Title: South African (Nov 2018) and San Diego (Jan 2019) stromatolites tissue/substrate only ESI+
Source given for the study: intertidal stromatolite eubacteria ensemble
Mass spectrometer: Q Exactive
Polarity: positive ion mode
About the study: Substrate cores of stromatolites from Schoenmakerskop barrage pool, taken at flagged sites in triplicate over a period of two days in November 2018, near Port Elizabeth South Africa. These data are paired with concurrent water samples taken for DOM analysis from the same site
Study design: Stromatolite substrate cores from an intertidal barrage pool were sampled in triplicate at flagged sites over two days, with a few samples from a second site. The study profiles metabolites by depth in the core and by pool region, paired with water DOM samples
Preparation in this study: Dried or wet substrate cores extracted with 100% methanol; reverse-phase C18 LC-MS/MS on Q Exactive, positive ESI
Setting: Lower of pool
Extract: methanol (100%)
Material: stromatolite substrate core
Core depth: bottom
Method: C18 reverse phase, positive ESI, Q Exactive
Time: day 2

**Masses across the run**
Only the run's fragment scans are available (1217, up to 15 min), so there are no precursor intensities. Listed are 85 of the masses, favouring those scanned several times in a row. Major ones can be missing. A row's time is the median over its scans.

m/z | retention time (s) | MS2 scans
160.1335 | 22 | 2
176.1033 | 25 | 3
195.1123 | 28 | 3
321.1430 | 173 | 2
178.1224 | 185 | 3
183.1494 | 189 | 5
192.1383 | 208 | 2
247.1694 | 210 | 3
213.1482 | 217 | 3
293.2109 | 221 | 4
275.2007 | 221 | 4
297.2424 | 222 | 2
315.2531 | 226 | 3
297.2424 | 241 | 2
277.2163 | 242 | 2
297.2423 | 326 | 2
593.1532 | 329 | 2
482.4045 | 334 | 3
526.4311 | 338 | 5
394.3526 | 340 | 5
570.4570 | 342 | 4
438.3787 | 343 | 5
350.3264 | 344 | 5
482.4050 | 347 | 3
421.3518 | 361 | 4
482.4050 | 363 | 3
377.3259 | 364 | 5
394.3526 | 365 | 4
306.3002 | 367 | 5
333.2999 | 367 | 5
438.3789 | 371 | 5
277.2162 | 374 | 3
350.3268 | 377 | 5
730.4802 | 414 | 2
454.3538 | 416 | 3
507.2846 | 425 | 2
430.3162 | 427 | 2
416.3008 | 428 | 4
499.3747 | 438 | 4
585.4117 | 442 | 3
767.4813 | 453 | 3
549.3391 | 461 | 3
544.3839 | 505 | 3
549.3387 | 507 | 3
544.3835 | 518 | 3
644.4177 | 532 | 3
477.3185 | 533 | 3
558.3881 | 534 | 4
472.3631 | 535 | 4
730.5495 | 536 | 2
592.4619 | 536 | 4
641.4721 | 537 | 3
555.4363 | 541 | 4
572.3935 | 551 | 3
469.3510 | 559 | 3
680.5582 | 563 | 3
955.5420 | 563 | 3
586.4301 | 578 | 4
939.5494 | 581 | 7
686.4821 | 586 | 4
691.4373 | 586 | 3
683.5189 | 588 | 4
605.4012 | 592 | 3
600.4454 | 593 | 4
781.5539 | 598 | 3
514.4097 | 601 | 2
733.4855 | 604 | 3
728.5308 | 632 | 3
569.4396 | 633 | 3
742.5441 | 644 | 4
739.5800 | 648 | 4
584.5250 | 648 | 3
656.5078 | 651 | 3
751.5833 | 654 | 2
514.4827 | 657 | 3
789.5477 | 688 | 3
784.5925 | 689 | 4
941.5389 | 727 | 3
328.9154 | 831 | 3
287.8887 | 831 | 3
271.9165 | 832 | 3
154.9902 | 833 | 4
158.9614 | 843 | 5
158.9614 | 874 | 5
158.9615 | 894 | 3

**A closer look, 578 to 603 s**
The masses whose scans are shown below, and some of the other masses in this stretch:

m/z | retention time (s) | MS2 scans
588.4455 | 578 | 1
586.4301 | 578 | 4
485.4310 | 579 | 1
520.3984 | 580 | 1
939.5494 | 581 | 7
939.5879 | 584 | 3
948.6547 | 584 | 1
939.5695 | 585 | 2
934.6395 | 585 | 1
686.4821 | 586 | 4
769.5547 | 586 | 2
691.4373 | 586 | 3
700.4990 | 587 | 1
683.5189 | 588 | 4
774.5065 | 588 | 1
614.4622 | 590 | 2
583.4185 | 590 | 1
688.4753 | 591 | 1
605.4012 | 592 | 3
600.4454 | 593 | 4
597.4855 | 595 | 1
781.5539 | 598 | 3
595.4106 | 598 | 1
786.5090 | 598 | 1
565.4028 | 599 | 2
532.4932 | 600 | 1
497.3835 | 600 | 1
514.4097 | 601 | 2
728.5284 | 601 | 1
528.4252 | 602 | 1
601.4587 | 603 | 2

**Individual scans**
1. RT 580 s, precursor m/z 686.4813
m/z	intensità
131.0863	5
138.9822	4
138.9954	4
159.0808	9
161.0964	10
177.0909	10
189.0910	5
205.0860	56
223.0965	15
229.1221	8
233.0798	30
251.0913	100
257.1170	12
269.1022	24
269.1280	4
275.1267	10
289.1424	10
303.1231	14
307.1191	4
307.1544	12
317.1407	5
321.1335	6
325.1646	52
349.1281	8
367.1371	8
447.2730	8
Fragment formulas: 251.0913 C13H15O5+, 205.0860 C12H13O3+. Tentative composition C37H68NO10+. Confidence 0.74.

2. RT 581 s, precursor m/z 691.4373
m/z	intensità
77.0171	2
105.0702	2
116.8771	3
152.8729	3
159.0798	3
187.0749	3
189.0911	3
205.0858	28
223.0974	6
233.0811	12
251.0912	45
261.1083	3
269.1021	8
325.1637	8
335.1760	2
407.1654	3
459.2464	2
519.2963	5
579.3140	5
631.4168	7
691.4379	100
Tentative composition C37H64NaO10+. This ion alone may not settle the call. Confidence 0.72.

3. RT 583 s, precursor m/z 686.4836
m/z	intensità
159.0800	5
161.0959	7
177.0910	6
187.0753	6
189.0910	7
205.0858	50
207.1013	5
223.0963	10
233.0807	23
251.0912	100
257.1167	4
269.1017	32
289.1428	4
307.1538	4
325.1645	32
Peaks explained: 325.1645 C17H25O6+, 269.1017 C13H17O6+, 251.0912 C13H15O5+, 233.0807 C13H13O4+, 223.0963 C12H15O4+, 205.0858 C12H13O3+. Likely formula C37H64O10 ([M+NH4]+, ion C37H68NO10+). Confidence 0.72.

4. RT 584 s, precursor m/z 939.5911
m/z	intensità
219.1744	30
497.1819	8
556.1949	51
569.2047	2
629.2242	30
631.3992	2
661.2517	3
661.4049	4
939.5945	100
Tentative composition C56H84NaO10+. This ion alone may not settle the call.

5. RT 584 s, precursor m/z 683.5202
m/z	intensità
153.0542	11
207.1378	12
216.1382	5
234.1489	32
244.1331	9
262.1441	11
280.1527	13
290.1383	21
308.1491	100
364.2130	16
Assigned ions: 364.2130 C20H30NO5+, 308.1491 C16H22NO5+, 290.1383 C16H20NO4+, 234.1489 C14H20NO2+. Tentative composition C38H71N2O8+. Confidence 0.58.

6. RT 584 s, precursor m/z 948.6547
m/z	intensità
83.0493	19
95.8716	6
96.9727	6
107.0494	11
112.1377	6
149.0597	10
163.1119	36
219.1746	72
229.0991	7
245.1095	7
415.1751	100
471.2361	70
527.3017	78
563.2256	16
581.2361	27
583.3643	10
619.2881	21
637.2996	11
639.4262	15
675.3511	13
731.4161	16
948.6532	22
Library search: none. Formula: undetermined. By mass alone: 163.1119 C11H15O+, 107.0494 C7H7O+, 83.0493 C5H7O+.

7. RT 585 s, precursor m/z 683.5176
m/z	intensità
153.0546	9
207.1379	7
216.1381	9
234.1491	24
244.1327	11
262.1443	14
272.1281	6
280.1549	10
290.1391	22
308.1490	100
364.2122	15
Peaks explained: 308.1490 C16H22NO5+, 290.1391 C16H20NO4+, 234.1491 C14H20NO2+. Tentative composition C38H71N2O8+. Confidence 0.58.

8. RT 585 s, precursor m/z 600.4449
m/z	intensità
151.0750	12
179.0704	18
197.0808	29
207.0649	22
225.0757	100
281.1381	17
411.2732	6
Assigned product ions: 225.0757 C11H13O5+, 197.0808 C10H13O4+. Likely formula C33H58O8 ([M+NH4]+, ion C33H62NO8+). Confidence 0.80. Class: Carboxylic acids and derivatives.

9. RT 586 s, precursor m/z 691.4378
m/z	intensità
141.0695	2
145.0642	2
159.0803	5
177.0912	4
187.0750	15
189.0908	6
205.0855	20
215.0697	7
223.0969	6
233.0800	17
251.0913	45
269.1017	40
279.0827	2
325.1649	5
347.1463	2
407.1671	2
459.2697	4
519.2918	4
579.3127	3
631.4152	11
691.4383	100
Elutes with scan 3, and the two masses fit one molecule, C37H64O10, as [M+NH4]+ there and [M+Na]+ here. So this ion is probably C37H64NaO10+.

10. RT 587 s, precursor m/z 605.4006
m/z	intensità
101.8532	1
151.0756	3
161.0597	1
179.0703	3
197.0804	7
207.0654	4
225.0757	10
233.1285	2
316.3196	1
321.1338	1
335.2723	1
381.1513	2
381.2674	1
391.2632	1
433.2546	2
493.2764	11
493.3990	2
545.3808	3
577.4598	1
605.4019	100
Appears at about the same time as scan 8, and together they fit one molecule, C33H58O8, as [M+NH4]+ there and [M+Na]+ here. The ion is then C33H58NaO8+.

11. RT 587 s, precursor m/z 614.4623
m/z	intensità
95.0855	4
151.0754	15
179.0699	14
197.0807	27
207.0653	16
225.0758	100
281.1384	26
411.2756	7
Fragments: 281.1384 C15H21O5+, 225.0758 C11H13O5+, 207.0653 C11H11O4+, 197.0807 C10H13O4+. Likely formula C34H60O8 ([M+NH4]+, ion C34H64NO8+). Confidence 0.73.

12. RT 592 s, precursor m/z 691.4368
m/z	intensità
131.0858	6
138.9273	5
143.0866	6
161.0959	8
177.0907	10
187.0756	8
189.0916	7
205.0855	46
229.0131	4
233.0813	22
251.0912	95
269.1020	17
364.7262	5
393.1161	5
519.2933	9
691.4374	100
Elutes with scan 3, and the two masses fit one molecule, C37H64O10, as [M+NH4]+ there and [M+Na]+ here. So this ion is probably C37H64NaO10+.

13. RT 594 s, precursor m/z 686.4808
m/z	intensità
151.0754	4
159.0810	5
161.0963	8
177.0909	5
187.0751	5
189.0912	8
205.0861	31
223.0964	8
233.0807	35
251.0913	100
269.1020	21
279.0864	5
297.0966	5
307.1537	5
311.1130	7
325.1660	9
Assigned product ions: 269.1020 C13H17O6+, 251.0913 C13H15O5+, 233.0807 C13H13O4+, 205.0861 C12H13O3+. Likely formula C37H64O10 ([M+NH4]+, ion C37H68NO10+). Confidence 0.72.

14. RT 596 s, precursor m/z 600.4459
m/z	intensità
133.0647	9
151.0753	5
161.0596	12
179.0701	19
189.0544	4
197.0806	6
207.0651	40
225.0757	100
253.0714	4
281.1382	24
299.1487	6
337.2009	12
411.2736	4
Fragment formulas: 281.1382 C15H21O5+, 225.0757 C11H13O5+, 207.0651 C11H11O4+. Likely formula C33H58O8 ([M+NH4]+, ion C33H62NO8+). Confidence 0.80.

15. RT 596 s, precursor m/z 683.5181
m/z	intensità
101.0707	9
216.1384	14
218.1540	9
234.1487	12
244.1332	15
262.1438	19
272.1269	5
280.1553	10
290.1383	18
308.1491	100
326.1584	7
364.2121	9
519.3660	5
Assigned ions: 308.1491 C16H22NO5+, 262.1438 C15H20NO3+. Tentative composition C38H71N2O8+. Confidence 0.58.

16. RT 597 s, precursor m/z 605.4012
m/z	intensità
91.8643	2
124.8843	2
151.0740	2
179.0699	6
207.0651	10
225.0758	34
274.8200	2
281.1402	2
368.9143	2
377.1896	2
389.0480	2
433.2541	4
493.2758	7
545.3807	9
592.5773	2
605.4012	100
Elutes with scan 8, and together they fit one molecule, C33H58O8, as [M+NH4]+ there and [M+Na]+ here. So this ion is probably C33H58NaO8+.

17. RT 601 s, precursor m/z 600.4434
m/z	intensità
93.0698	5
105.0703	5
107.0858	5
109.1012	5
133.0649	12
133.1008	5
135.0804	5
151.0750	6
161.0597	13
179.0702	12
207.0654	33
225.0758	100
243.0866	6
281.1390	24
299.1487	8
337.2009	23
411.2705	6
Fragment formulas: 281.1390 C15H21O5+, 225.0758 C11H13O5+, 207.0654 C11H11O4+, 179.0702 C10H11O3+, 161.0597 C10H9O2+, 133.0649 C9H9O+. Tentative composition C33H62NO8+. Confidence 0.66.

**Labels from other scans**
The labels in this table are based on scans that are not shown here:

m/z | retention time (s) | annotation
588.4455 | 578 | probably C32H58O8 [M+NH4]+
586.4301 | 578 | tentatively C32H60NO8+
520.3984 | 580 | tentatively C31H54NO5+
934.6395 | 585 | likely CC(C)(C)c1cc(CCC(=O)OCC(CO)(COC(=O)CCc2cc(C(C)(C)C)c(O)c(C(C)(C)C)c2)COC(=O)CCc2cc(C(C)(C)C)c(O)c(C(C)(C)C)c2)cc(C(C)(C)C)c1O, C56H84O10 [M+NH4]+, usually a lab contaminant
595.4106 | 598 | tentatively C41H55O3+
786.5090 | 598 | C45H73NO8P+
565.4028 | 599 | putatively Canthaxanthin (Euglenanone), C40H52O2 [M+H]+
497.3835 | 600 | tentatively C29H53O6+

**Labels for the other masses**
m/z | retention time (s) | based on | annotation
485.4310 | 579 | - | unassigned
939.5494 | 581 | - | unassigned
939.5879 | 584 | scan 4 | tentatively C56H84NaO10+
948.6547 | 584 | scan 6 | unassigned
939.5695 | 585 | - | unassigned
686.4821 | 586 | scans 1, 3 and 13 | probably C37H64O10 [M+NH4]+
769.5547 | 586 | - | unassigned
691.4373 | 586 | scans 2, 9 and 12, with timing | probably [M+Na]+ of the molecule that gives 686.4821 (C37H64O10)
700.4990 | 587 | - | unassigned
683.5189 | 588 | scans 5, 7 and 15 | tentatively C38H71N2O8+
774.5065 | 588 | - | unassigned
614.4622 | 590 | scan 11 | probably C34H60O8 [M+NH4]+
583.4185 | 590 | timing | probably [M+H]+ of the molecule that gives 600.4454 (C33H58O8)
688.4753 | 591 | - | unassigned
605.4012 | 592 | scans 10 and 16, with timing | probably [M+Na]+ of the molecule that gives 600.4454 (C33H58O8)
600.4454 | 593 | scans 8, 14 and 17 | probably C33H58O8 [M+NH4]+
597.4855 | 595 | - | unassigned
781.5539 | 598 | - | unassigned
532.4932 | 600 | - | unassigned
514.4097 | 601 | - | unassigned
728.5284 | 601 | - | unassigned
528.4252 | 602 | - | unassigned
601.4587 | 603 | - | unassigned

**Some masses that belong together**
- At 586 s, 2 masses probably come from one molecule, C37H64O10: 686.4821 [M+NH4]+ and 691.4373 [M+Na]+.
- At 593 s, 3 masses probably come from one molecule, C33H58O8: 600.4454 [M+NH4]+, 583.4185 [M+H]+ and 605.4012 [M+Na]+.